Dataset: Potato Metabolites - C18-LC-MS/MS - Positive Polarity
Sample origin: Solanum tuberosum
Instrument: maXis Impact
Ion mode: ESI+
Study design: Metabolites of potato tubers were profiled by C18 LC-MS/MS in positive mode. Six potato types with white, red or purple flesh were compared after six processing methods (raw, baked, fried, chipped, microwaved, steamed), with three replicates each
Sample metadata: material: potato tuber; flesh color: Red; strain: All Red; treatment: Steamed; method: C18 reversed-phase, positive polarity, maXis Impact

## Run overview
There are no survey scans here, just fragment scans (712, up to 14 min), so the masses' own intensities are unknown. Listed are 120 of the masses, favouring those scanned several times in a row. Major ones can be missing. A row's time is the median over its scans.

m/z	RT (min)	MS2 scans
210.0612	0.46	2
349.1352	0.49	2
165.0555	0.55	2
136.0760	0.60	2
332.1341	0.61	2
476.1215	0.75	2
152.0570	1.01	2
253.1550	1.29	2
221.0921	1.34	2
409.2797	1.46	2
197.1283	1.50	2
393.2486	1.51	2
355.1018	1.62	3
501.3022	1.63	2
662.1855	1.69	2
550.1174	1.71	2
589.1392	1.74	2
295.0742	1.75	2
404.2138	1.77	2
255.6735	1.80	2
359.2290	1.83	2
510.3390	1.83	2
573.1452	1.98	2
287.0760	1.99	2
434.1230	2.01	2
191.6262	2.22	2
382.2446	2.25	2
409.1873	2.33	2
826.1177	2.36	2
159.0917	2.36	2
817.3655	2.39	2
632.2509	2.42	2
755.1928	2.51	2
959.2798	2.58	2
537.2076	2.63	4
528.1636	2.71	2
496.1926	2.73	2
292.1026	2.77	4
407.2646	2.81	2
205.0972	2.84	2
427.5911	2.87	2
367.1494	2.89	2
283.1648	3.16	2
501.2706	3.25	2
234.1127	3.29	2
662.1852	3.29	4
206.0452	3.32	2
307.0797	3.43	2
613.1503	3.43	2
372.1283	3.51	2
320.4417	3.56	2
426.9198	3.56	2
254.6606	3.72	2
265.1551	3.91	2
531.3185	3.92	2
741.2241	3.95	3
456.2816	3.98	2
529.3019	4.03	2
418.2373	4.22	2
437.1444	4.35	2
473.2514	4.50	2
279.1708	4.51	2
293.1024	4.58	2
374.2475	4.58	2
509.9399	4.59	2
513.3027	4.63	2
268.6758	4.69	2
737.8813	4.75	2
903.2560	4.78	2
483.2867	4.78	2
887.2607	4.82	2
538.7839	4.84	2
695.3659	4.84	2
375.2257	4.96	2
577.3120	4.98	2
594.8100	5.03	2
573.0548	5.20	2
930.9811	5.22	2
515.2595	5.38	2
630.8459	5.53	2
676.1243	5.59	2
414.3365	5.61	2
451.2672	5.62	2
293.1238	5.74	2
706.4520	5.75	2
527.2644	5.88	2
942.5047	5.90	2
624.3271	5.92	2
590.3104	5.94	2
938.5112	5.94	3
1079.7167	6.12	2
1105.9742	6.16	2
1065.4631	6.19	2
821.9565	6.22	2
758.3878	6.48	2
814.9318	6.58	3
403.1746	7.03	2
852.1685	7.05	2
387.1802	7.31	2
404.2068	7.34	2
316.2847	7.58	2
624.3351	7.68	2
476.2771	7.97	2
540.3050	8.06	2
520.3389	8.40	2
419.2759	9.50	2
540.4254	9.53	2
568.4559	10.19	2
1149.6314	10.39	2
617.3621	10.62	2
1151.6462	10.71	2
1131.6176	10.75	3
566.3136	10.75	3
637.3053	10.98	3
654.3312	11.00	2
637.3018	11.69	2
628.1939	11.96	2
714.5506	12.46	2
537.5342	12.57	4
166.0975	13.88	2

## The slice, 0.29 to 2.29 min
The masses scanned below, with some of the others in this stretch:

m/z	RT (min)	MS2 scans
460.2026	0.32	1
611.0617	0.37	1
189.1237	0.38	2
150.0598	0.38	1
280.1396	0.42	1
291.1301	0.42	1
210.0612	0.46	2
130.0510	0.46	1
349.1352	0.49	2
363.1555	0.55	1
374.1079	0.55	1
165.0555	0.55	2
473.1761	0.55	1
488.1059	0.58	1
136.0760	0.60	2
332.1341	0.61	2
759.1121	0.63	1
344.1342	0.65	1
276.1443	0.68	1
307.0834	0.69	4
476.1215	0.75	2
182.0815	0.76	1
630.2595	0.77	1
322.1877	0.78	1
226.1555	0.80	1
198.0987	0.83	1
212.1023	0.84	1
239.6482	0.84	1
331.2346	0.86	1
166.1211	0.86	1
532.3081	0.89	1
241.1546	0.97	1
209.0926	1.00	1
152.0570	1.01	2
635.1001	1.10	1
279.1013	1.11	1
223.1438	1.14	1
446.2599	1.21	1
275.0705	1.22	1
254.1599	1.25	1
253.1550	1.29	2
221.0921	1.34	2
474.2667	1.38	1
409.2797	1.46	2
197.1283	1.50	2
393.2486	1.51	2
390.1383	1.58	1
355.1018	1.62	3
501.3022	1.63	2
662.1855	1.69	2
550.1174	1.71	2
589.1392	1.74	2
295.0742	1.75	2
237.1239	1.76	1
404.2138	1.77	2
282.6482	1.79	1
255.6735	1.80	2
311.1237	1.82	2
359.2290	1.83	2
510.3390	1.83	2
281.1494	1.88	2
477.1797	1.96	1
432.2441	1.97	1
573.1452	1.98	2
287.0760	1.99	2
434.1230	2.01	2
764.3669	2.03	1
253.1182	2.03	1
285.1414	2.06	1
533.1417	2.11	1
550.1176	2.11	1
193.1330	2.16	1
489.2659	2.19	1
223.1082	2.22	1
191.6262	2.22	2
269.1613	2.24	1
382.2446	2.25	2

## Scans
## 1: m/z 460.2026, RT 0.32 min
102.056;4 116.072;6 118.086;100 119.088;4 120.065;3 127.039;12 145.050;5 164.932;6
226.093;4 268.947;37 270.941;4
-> Best ion formula, uncertain: C17H34NO13+. A better scan would help confirm this. Confidence 0.76.
Peak formulas, by exact mass:
145.050 C6H9O4+
127.039 C6H7O3+

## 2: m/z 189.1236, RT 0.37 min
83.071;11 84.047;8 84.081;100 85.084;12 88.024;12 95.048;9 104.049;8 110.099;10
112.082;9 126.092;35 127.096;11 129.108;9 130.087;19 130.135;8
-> C8H17N2O3+; most likely C8H16N2O3 as [M+H]+. No structure assigned. Confidence 0.90. Class: Carboxylic acids and derivatives.
Possible structures for C8H16N2O3 [M+H]+ (probability):
N-alpha-acetyllysine, CC(=O)NC(CCCCN)C(=O)O, p=0.23
not listed, p=0.77
Peak formulas, by exact mass:
130.087 C6H12NO2+
126.092 C7H12NO+
104.049 C7H6N+
95.048 C6H7O+
84.081 C5H10N+

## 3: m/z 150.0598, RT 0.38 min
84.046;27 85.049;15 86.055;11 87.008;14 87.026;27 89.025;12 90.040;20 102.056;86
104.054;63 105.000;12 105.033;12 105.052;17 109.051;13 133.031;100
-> Precursor loses CH2O2 to 104.054, CH4S to 102.056. By mass alone: 102.056 C4H8NO2+.

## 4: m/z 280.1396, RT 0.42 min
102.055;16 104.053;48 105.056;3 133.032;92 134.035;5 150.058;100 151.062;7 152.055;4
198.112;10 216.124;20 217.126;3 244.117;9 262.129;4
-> Best ion formula, uncertain: C11H22NO7+. This ion alone may not settle the call. Much of the strong signal is not assigned to this ion.

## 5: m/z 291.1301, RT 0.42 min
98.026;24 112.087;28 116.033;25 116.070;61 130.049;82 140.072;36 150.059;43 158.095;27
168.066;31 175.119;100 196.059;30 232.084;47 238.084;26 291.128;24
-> Best ion formula, uncertain: C10H19N4O6+. Confidence 0.58. Class: Carboxylic acids and derivatives.
Possible structures for C10H18N4O6 [M+H]+ (probability):
N=C(N)NCCCC(NC(=O)CC(O)C(=O)O)C(=O)O, p=0.19
Argininosuccinic acid, N=C(NCCCC(N)C(=O)O)NC(CC(=O)O)C(=O)O, p=0.08
NC(N)=NCCCC(NC(CC(=O)O)C(=O)O)C(=O)O, p=0.06
N2-(3-Carboxy-2-hydroxy-1-oxopropyl)arginine, N=C(N)NCCCC(NC(=O)C(O)CC(=O)O)C(=O)O, p=0.04
not listed, p=0.63
Peak formulas, by exact mass:
291.128 C10H19N4O6+ precursor
238.084 C10H12N3O4+
175.119 C6H15N4O2+
168.066 C8H10NO3+
130.049 C5H8NO3+
116.070 C5H10NO2+
112.087 C5H10N3+

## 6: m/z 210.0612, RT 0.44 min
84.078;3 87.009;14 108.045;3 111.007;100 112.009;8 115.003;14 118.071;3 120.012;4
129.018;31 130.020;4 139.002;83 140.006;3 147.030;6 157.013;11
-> Likely Citric acid, O=C(O)CC(O)(CC(=O)O)C(=O)O (C6H8O7, [M+NH4]+). Confidence 0.78. Class: Carboxylic acids and derivatives.
Possible structures for C6H8O7 [M+NH4]+ (probability):
Citric acid, O=C(O)CC(O)(CC(=O)O)C(=O)O, p=0.78
not listed, p=0.22
Peak formulas, by exact mass:
157.013 C6H5O5+
147.030 C5H7O5+
129.018 C5H5O4+
115.003 C4H3O4+
111.007 C5H3O3+
87.009 C3H3O3+

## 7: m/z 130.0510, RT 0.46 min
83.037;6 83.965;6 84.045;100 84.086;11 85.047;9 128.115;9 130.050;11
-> Precursor loses CH2O2 to 84.045. By mass alone: 84.045 C4H6NO+.

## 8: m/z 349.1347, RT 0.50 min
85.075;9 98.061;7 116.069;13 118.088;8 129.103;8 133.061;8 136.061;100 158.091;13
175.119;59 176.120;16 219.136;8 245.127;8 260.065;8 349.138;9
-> C12H21N4O8+; most likely C12H20N4O8 as [M+H]+. No structure assigned. Confidence 0.86. Class: Carboxylic acids and derivatives. A better scan would help confirm this.
Possible structures for C12H20N4O8 [M+H]+ (probability):
N=C(N)NCCCC(NC(=O)C(O)(CC(=O)O)CC(=O)O)C(=O)O, p=0.21
N2-(2-Carboxymethyl-2-hydroxysuccinoyl)arginine, COC(=O)C(O)(CC(=O)O)C(=O)NC(CCCNC(=N)N)C(=O)O, p=0.05
not listed, p=0.74
Peak formulas, by exact mass:
349.138 C12H21N4O8+ precursor
260.065 C12H10N3O4+
175.119 C6H15N4O2+
158.091 C6H12N3O2+
136.061 C4H10NO4+
133.061 C4H9N2O3+
98.061 C5H8NO+
85.075 C4H9N2+

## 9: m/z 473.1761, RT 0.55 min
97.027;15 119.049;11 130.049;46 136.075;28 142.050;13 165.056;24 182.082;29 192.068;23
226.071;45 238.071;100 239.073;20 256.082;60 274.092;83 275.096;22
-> Best ion formula, uncertain: C20H29N2O11+. Confidence 0.78.
Peak formulas, by exact mass:
274.092 C11H16NO7+
256.082 C11H14NO6+
238.071 C11H12NO5+
226.071 C10H12NO5+
192.068 C13H8N2+•
182.082 C9H12NO3+
165.056 C12H7N+•
142.050 C6H8NO3+
136.075 C8H10NO+
130.049 C5H8NO3+
119.049 C8H7O+

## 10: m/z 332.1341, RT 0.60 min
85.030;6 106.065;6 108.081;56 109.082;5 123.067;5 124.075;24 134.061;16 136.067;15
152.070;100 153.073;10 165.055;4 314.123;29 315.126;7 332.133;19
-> [M+H]+ of C14H21NO8; a weak lead is Pyridoxine + O-Hex, Cc1ncc(COC2OC(CO)C(O)C(O)C2O)c(CO)c1O or something close to it. Confidence 0.65. Class: Pyridines and derivatives.
Possible structures for C14H21NO8 [M+H]+ (probability):
Pyridoxine + O-Hex, Cc1ncc(COC2OC(CO)C(O)C(O)C2O)c(CO)c1O, p=0.23
Cc1ncc(COCC2OC(O)C(O)C(O)C2O)c(CO)c1O, p=0.06
Cc1ncc(COC2(CO)OC(CO)C(O)C2O)c(CO)c1O, p=0.04
not listed, p=0.67
Peak formulas, by exact mass:
332.133 C14H22NO8+ precursor
314.123 C14H20NO7+
152.070 C8H10NO2+
134.061 C8H8NO+
124.075 C7H10NO+
108.081 C7H10N+
106.065 C7H8N+

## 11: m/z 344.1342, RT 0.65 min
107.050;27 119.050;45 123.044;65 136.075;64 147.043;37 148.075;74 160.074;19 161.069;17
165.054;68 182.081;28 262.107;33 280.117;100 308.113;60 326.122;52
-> Likely N-Fructosyl tyrosine, O=C(O)C(Cc1ccc(O)cc1)NCC1(O)OC(CO)C(O)C1O or a close isomer (C15H21NO8, [M+H]+). Confidence 0.80. Class: Carboxylic acids and derivatives.
Possible structures for C15H21NO8 [M+H]+ (probability):
N-(1-deoxy-fructopyranos-1-yl)-tyrosine betaine, O=C(O)C(Cc1ccc(O)cc1)NCC1(O)OCC(O)C(O)C1O, p=0.16
N-Fructosyl tyrosine, O=C(O)C(Cc1ccc(O)cc1)NCC1(O)OC(CO)C(O)C1O, p=0.16
O=C(O)C(Cc1ccc(O)cc1)NCC(=O)C(O)C(O)C(O)CO, p=0.04
not listed, p=0.64
Peak formulas, by exact mass:
326.122 C15H20NO7+
308.113 C15H18NO6+
280.117 C14H18NO5+
262.107 C14H16NO4+
182.081 C9H12NO3+
165.054 C9H9O3+
160.074 C10H10NO+
148.075 C9H10NO+
147.043 C9H7O2+
136.075 C8H10NO+
123.044 C7H7O2+
119.050 C8H7O+
107.050 C7H7O+

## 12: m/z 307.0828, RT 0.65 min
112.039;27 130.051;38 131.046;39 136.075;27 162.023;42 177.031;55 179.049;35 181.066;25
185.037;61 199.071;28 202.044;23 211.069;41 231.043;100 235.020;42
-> By mass alone: 112.039 C5H6NO2+.

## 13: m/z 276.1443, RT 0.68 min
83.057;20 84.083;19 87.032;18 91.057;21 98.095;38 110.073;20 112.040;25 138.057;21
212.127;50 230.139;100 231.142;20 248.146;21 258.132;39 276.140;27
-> The ion is C12H22NO6+.

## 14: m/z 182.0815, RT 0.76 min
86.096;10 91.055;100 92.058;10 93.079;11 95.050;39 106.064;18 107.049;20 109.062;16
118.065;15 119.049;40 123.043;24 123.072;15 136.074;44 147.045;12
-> C9H12NO3+; most likely C9H11NO3 as [M+H]+. No structure assigned. Confidence 0.90.
Possible structures for C9H11NO3 [M+H]+ (probability):
Tyrosine, NC(Cc1ccc(O)cc1)C(=O)O, p=0.10
o-Tyrosine, NC(Cc1ccccc1O)C(=O)O, p=0.05
3-Hydroxyphenylalanine, NC(Cc1cccc(O)c1)C(=O)O, p=0.04
not listed, p=0.81
Peak formulas, by exact mass:
147.045 C9H7O2+
123.043 C7H7O2+
119.049 C8H7O+
118.065 C8H8N+
107.049 C7H7O+
106.064 C7H8N+
95.050 C6H7O+
91.055 C7H7+

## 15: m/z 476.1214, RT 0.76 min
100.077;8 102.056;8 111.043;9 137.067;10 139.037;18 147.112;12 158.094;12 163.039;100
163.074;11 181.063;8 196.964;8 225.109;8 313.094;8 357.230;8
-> The ion is C19H26NO11S+. A better scan would help confirm this. Confidence 0.95.
Peak formulas, by exact mass:
163.039 C9H7O3+
111.043 C6H7O2+

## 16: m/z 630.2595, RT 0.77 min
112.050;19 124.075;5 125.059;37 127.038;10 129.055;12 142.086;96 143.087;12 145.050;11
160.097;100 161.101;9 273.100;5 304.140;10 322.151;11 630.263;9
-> C25H44NO17+; most likely C25H43NO17 as [M+H]+. No structure assigned. Confidence 0.85. Class: Organooxygen compounds.
Peak formulas, by exact mass:
630.263 C25H44NO17+ precursor
322.151 C13H24NO8+
304.140 C13H22NO7+
160.097 C7H14NO3+
145.050 C6H9O4+
142.086 C7H12NO2+
129.055 C6H9O3+
127.038 C6H7O3+
125.059 C7H9O2+
124.075 C7H10NO+

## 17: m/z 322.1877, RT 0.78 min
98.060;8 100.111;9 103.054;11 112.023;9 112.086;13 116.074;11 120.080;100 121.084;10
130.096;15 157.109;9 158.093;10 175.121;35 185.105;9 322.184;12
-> C15H24N5O3+; most likely C15H23N5O3 as [M+H]+. No structure assigned. Confidence 0.80. Class: Carboxylic acids and derivatives.
Possible structures for C15H23N5O3 [M+H]+ (probability):
N=C(N)NCCCC(NC(=O)C(N)Cc1ccccc1)C(=O)O, p=0.44
not listed, p=0.56
Peak formulas, by exact mass:
322.184 C15H24N5O3+ precursor
158.093 C6H12N3O2+
157.109 C6H13N4O+
103.054 C8H7+
100.111 C6H14N+
98.060 C5H8NO+

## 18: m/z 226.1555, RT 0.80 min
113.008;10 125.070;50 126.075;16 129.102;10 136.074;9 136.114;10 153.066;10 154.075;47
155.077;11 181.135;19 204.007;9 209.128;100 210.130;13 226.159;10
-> Best ion formula, uncertain: C11H20N3O2+. Confidence 0.74.
Peak formulas, by exact mass:
209.128 C11H17N2O2+
181.135 C10H17N2O+
153.066 C7H9N2O2+
125.070 C6H9N2O+

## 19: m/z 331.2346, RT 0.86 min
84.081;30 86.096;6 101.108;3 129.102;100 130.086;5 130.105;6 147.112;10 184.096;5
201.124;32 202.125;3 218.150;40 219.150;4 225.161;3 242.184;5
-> The ion is C15H31N4O4+. Confidence 1.00.
Peak formulas, by exact mass:
219.150 C13H19N2O+
218.150 C9H20N3O3+
201.124 C9H17N2O3+
184.096 C9H14NO3+
147.112 C6H15N2O2+
130.086 C6H12NO2+
86.096 C5H12N+
84.081 C5H10N+

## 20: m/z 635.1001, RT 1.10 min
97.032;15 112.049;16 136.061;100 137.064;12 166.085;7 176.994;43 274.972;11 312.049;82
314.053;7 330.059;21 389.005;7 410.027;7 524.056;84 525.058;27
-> C19H25N8O13P2+; most likely C19H24N8O13P2 as [M+H]+. No structure assigned. Confidence 0.71.
Possible structures (probability):
Nc1ccn(C2OC(COP(=O)(O)OC3C(COP(=O)=O)OC(n4cnc5c(N)ncnc54)C3O)C(O)C2O)c(=O)n1 as [M+H]+, p=0.21
Nc1ccn(C2OC(COP(=O)(O)OC3C(CO)OC(n4cnc5c(N)ncnc54)C3O)C3OP(=O)(O)OC32)c(=O)n1 as [M+H]+, p=0.08
Nc1ccn(C2OC(CO[P+](=O)O)C(OP(=O)(O)OCC3OC(n4cnc5c(N)ncnc54)C(O)C3O)C2O)c(=O)n1 as [M]+, p=0.06
not listed, p=0.65
Peak formulas, by exact mass:
176.994 C5H6O5P+

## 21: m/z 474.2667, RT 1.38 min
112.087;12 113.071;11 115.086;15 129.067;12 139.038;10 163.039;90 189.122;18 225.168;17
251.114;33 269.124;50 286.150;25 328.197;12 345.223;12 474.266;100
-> C19H36N7O7+; most likely C19H35N7O7 as [M+H]+. No structure assigned. Confidence 0.93.
Peak formulas, by exact mass:
474.266 C19H36N7O7+ precursor
345.223 C14H29N6O4+
328.197 C14H26N5O4+
286.150 C11H20N5O4+
269.124 C11H17N4O4+
225.168 C6H21N6O3+
189.122 C8H17N2O3+
163.039 C9H7O3+
139.038 C7H7O3+
115.086 C5H11N2O+
113.071 C5H9N2O+
112.087 C5H10N3+

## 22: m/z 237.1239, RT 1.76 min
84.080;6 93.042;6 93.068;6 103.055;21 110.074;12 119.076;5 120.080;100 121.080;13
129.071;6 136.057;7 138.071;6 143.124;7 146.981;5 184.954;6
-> C12H17N2O3+; most likely C12H16N2O3 as [M+H]+. No structure assigned. Confidence 0.80. Class: Carboxylic acids and derivatives.
Peak formulas, by exact mass:
129.071 C10H9+
103.055 C8H7+
84.080 C5H10N+

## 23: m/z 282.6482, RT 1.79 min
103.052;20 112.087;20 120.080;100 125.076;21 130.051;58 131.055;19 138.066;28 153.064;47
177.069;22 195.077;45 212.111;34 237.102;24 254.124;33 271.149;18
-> No annotation.

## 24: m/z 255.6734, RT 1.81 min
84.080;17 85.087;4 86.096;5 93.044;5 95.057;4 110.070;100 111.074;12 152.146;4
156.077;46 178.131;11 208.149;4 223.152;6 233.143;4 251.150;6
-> No annotation.

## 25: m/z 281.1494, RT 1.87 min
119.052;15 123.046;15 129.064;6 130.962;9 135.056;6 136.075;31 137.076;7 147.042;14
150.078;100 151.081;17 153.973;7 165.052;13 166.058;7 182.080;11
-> Best ion formula, uncertain: C14H21N2O4+. Confidence 0.59. Class: Carboxylic acids and derivatives.
Possible structures for C14H20N2O4 [M+H]+ (probability):
2-(5-aminopentanoylamino)-3-(4-hydroxyphenyl)propanoic acid, NCCCCC(=O)NC(Cc1ccc(O)cc1)C(=O)O, p=0.21
2-(3-aminopentanoylamino)-3-(4-hydroxyphenyl)propanoic acid, CCC(N)CC(=O)NC(Cc1ccc(O)cc1)C(=O)O, p=0.04
not listed, p=0.75
Peak formulas, by exact mass:
182.080 C9H12NO3+
150.078 C8H10N2O+•
136.075 C8H10NO+
135.056 C7H7N2O+

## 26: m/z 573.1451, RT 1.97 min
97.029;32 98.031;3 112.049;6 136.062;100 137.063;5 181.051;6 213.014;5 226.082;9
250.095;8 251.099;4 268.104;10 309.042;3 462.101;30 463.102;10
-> C19H26N8O11P+; most likely C19H25N8O11P as [M+H]+. No structure assigned. Confidence 0.97.
Possible structures for C19H25N8O11P [M+H]+ (probability):
Nc1ccn(C2OC(COP(=O)(O)OC3C(CO)OC(n4cnc5c(N)ncnc54)C3O)C(O)C2O)c(=O)n1, p=0.17
Nc1ccn(C2OC(COP(=O)(O)OC3C(O)C(CO)OC3n3cnc4c(N)ncnc43)C(O)C2O)c(=O)n1, p=0.15
Nc1ccn(C2OC(CO)C(O)C2OP(=O)(O)OCC2OC(n3cnc4c(N)ncnc43)C(O)C2O)c(=O)n1, p=0.13
CpA, Nc1ccn(C2OC(CO)C(OP(=O)(O)OCC3OC(n4cnc5c(N)ncnc54)C(O)C3O)C2O)c(=O)n1, p=0.05
not listed, p=0.50
Peak formulas, by exact mass:
136.062 C5H6N5+
97.029 C5H5O2+

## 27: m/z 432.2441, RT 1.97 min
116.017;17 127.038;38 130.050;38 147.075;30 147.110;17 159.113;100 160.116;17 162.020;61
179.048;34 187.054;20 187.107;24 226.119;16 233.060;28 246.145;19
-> Best ion formula, uncertain: C18H34N5O7+. A better scan would help confirm this. Confidence 0.55.
Peak formulas, by exact mass:
246.145 C10H20N3O4+
226.119 C10H16N3O3+
187.107 C8H15N2O3+
179.048 C13H7O+
159.113 C7H15N2O2+
130.050 C5H8NO3+

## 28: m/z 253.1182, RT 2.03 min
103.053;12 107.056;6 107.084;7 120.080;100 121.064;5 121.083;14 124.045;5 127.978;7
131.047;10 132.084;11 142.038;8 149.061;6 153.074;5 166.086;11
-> C12H17N2O4+; most likely C12H16N2O4 as [M+H]+. No structure assigned. Confidence 0.82. Class: Carboxylic acids and derivatives.
Peak formulas, by exact mass:
166.086 C9H12NO2+
121.064 C8H9O+
107.084 C8H11+

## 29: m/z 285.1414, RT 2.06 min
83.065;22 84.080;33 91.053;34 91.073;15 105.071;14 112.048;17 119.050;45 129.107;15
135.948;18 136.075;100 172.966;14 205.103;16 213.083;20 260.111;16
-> By mass alone: 84.080 C5H10N+.

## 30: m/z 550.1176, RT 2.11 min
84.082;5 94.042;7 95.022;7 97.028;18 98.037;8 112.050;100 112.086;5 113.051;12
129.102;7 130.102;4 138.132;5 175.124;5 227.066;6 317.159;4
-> Best ion formula, uncertain: C18H25N5O13P+. Confidence 0.58.
Possible structures for C18H24N5O13P [M+H]+ (probability):
Nc1ccn(C2OC(CO)C(OP(=O)(O)OCC3OC(n4ccc(=O)[nH]c4=O)C(O)C3O)C2O)c(=O)n1, p=0.22
Nc1ccn(C2OC(COP(=O)(O)OC3C(CO)OC(n4ccc(=O)[nH]c4=O)C3O)C(O)C2O)c(=O)n1, p=0.17
Nc1ccn(C2OC(COP(=O)(O)OC3C(O)C(CO)OC3n3ccc(=O)[nH]c3=O)C(O)C2O)c(=O)n1, p=0.09
Nc1ccn(C2OC(CO)C(C(OP(=O)(O)O)C3OC(n4ccc(=O)[nH]c4=O)C(O)C3O)C2O)c(=O)n1, p=0.03
Nc1ccn(C2OC(CO)C(OP(=O)(O)C(O)C3OC(n4ccc(=O)[nH]c4=O)C(O)C3O)C2O)c(=O)n1, p=0.03
not listed, p=0.46
Peak formulas, by exact mass:
112.050 C4H6N3O+
97.028 C5H5O2+

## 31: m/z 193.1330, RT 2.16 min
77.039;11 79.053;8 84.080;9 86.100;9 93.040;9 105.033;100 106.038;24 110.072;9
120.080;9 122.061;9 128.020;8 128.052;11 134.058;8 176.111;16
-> C11H17N2O+; most likely C11H16N2O as [M+H]+. No structure assigned. Confidence 0.90. Class: Benzene and substituted derivatives.
Peak formulas, by exact mass:
122.061 C7H8NO+
105.033 C7H5O+
84.080 C5H10N+
77.039 C6H5+

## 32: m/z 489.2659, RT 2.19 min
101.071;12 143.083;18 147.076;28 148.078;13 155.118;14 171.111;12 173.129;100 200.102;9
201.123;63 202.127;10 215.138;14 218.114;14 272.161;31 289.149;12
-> By mass alone: 101.071 C4H9N2O+.

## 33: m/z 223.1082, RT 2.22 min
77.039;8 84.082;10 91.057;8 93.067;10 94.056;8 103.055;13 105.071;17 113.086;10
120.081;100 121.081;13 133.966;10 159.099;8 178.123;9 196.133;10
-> C11H15N2O3+; most likely C11H14N2O3 as [M+H]+. No structure assigned. Confidence 0.90. Class: Carboxylic acids and derivatives.
Possible structures for C11H14N2O3 [M+H]+ (probability):
Glycyl-phenylalanine, NCC(=O)NC(Cc1ccccc1)C(=O)O, p=0.26
not listed, p=0.74
Peak formulas, by exact mass:
103.055 C8H7+
77.039 C6H5+

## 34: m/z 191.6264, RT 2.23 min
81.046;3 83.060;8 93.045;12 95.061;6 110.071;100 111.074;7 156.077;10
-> Unassigned.

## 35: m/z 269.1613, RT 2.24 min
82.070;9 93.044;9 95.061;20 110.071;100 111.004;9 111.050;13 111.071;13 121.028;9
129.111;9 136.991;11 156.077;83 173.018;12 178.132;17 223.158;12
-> C12H21N4O3+; most likely C12H20N4O3 as [M+H]+. No structure assigned. Confidence 0.89. Class: Carboxylic acids and derivatives.
Possible structures for C12H20N4O3 [M+H]+ (probability):
2-(6-aminohexanoylamino)-3-(1H-imidazol-5-yl)propanoic acid, NCCCCCC(=O)NC(Cc1cnc[nH]1)C(=O)O, p=0.15
Histidinyl-Leucine, CC(C)CC(NC(=O)C(N)Cc1c[nH]cn1)C(=O)O, p=0.03
not listed, p=0.82
Peak formulas, by exact mass:
178.132 C10H16N3+
156.077 C6H10N3O2+
121.028 C7H5O2+
110.071 C5H8N3+
95.061 C5H7N2+
93.044 C5H5N2+

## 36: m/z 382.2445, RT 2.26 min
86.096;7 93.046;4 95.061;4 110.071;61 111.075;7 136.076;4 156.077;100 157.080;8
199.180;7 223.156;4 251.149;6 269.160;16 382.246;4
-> [M+H]+ of C18H31N5O4; a weak lead is CCC(C)C(NC(=O)C(N)CC(C)C)C(=O)NC(Cc1cnc[nH]1)C(=O)O or something close to it. Confidence 0.52. Class: Polypeptides.
Peak formulas, by exact mass:
382.246 C18H32N5O4+ precursor
269.160 C12H21N4O3+
251.149 C12H19N4O2+
223.156 C11H19N4O+
199.180 C11H23N2O+
156.077 C6H10N3O2+
136.076 C8H10NO+
110.071 C5H8N3+
95.061 C5H7N2+
93.046 C5H5N2+
86.096 C5H12N+

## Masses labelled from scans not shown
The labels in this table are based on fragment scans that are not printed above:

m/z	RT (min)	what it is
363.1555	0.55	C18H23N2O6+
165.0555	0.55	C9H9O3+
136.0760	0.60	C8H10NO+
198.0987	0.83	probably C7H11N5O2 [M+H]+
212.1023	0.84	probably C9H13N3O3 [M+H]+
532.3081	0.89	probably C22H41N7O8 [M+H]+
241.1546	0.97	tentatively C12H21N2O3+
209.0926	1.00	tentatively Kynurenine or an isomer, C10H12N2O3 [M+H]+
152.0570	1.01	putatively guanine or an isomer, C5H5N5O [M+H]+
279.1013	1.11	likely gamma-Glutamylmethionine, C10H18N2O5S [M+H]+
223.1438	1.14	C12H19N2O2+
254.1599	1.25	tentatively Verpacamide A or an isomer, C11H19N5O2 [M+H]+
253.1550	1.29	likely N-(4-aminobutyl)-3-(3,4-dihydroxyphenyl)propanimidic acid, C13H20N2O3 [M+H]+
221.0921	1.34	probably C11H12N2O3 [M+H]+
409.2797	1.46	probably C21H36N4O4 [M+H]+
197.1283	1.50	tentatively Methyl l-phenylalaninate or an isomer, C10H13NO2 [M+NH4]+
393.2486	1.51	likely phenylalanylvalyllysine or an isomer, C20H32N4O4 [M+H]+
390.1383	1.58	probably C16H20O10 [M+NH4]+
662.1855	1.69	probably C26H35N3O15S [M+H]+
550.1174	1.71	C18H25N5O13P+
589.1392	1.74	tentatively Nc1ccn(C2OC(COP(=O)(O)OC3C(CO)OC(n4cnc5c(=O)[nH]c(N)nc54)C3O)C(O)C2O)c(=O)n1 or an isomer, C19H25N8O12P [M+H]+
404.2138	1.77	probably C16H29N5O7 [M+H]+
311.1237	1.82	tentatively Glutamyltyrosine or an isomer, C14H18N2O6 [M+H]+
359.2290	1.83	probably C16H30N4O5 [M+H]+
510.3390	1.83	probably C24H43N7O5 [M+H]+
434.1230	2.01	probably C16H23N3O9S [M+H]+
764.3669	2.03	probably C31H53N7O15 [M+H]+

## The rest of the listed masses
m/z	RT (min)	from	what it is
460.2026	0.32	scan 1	tentatively C17H34NO13+
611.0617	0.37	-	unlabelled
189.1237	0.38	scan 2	probably C8H16N2O3 [M+H]+
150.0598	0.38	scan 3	unlabelled
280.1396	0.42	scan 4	tentatively C11H22NO7+ (the spectrum may be mixed)
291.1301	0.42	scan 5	tentatively C10H19N4O6+
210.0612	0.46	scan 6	likely Citric acid, C6H8O7 [M+NH4]+
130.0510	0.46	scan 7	unlabelled
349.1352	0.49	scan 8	probably C12H20N4O8 [M+H]+
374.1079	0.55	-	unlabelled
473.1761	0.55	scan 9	tentatively C20H29N2O11+
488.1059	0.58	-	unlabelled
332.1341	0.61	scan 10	tentatively Pyridoxine + O-Hex or an isomer, C14H21NO8 [M+H]+
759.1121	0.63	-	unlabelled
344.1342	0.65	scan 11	likely N-Fructosyl tyrosine or an isomer, C15H21NO8 [M+H]+
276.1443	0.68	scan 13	probably C12H22NO6+
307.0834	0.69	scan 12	unlabelled
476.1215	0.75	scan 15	probably C19H26NO11S+
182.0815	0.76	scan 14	probably C9H11NO3 [M+H]+
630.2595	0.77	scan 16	probably C25H43NO17 [M+H]+
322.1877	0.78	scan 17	probably C15H23N5O3 [M+H]+
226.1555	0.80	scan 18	tentatively C11H20N3O2+
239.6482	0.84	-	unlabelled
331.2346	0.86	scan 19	C15H31N4O4+
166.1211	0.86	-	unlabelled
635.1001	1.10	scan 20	probably C19H24N8O13P2 [M+H]+
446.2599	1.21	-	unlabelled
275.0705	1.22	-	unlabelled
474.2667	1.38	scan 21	probably C19H35N7O7 [M+H]+
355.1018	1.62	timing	probably [M+H-H2O]+ of the molecule that gives 390.1383 (C16H20O10)
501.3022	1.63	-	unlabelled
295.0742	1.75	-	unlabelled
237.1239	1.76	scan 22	probably C12H16N2O3 [M+H]+
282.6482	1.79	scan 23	unlabelled
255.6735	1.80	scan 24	unlabelled
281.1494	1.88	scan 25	tentatively C14H21N2O4+
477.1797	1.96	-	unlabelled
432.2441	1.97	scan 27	tentatively C18H34N5O7+
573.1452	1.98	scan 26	probably C19H25N8O11P [M+H]+
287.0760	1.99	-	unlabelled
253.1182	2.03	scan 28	probably C12H16N2O4 [M+H]+
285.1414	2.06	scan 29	unlabelled
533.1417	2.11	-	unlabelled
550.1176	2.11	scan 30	tentatively C18H25N5O13P+
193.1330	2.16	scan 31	probably C11H16N2O [M+H]+
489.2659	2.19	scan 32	unlabelled
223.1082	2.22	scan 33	probably C11H14N2O3 [M+H]+
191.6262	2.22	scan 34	unlabelled
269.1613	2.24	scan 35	probably C12H20N4O3 [M+H]+
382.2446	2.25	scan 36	tentatively CCC(C)C(NC(=O)C(N)CC(C)C)C(=O)NC(Cc1cnc[nH]1)C(=O)O or an isomer, C18H31N5O4 [M+H]+

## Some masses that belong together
- At 1.58 min, 2 masses probably come from one molecule, C16H20O10: 390.1383 [M+NH4]+ and 355.1018 [M+H-H2O]+.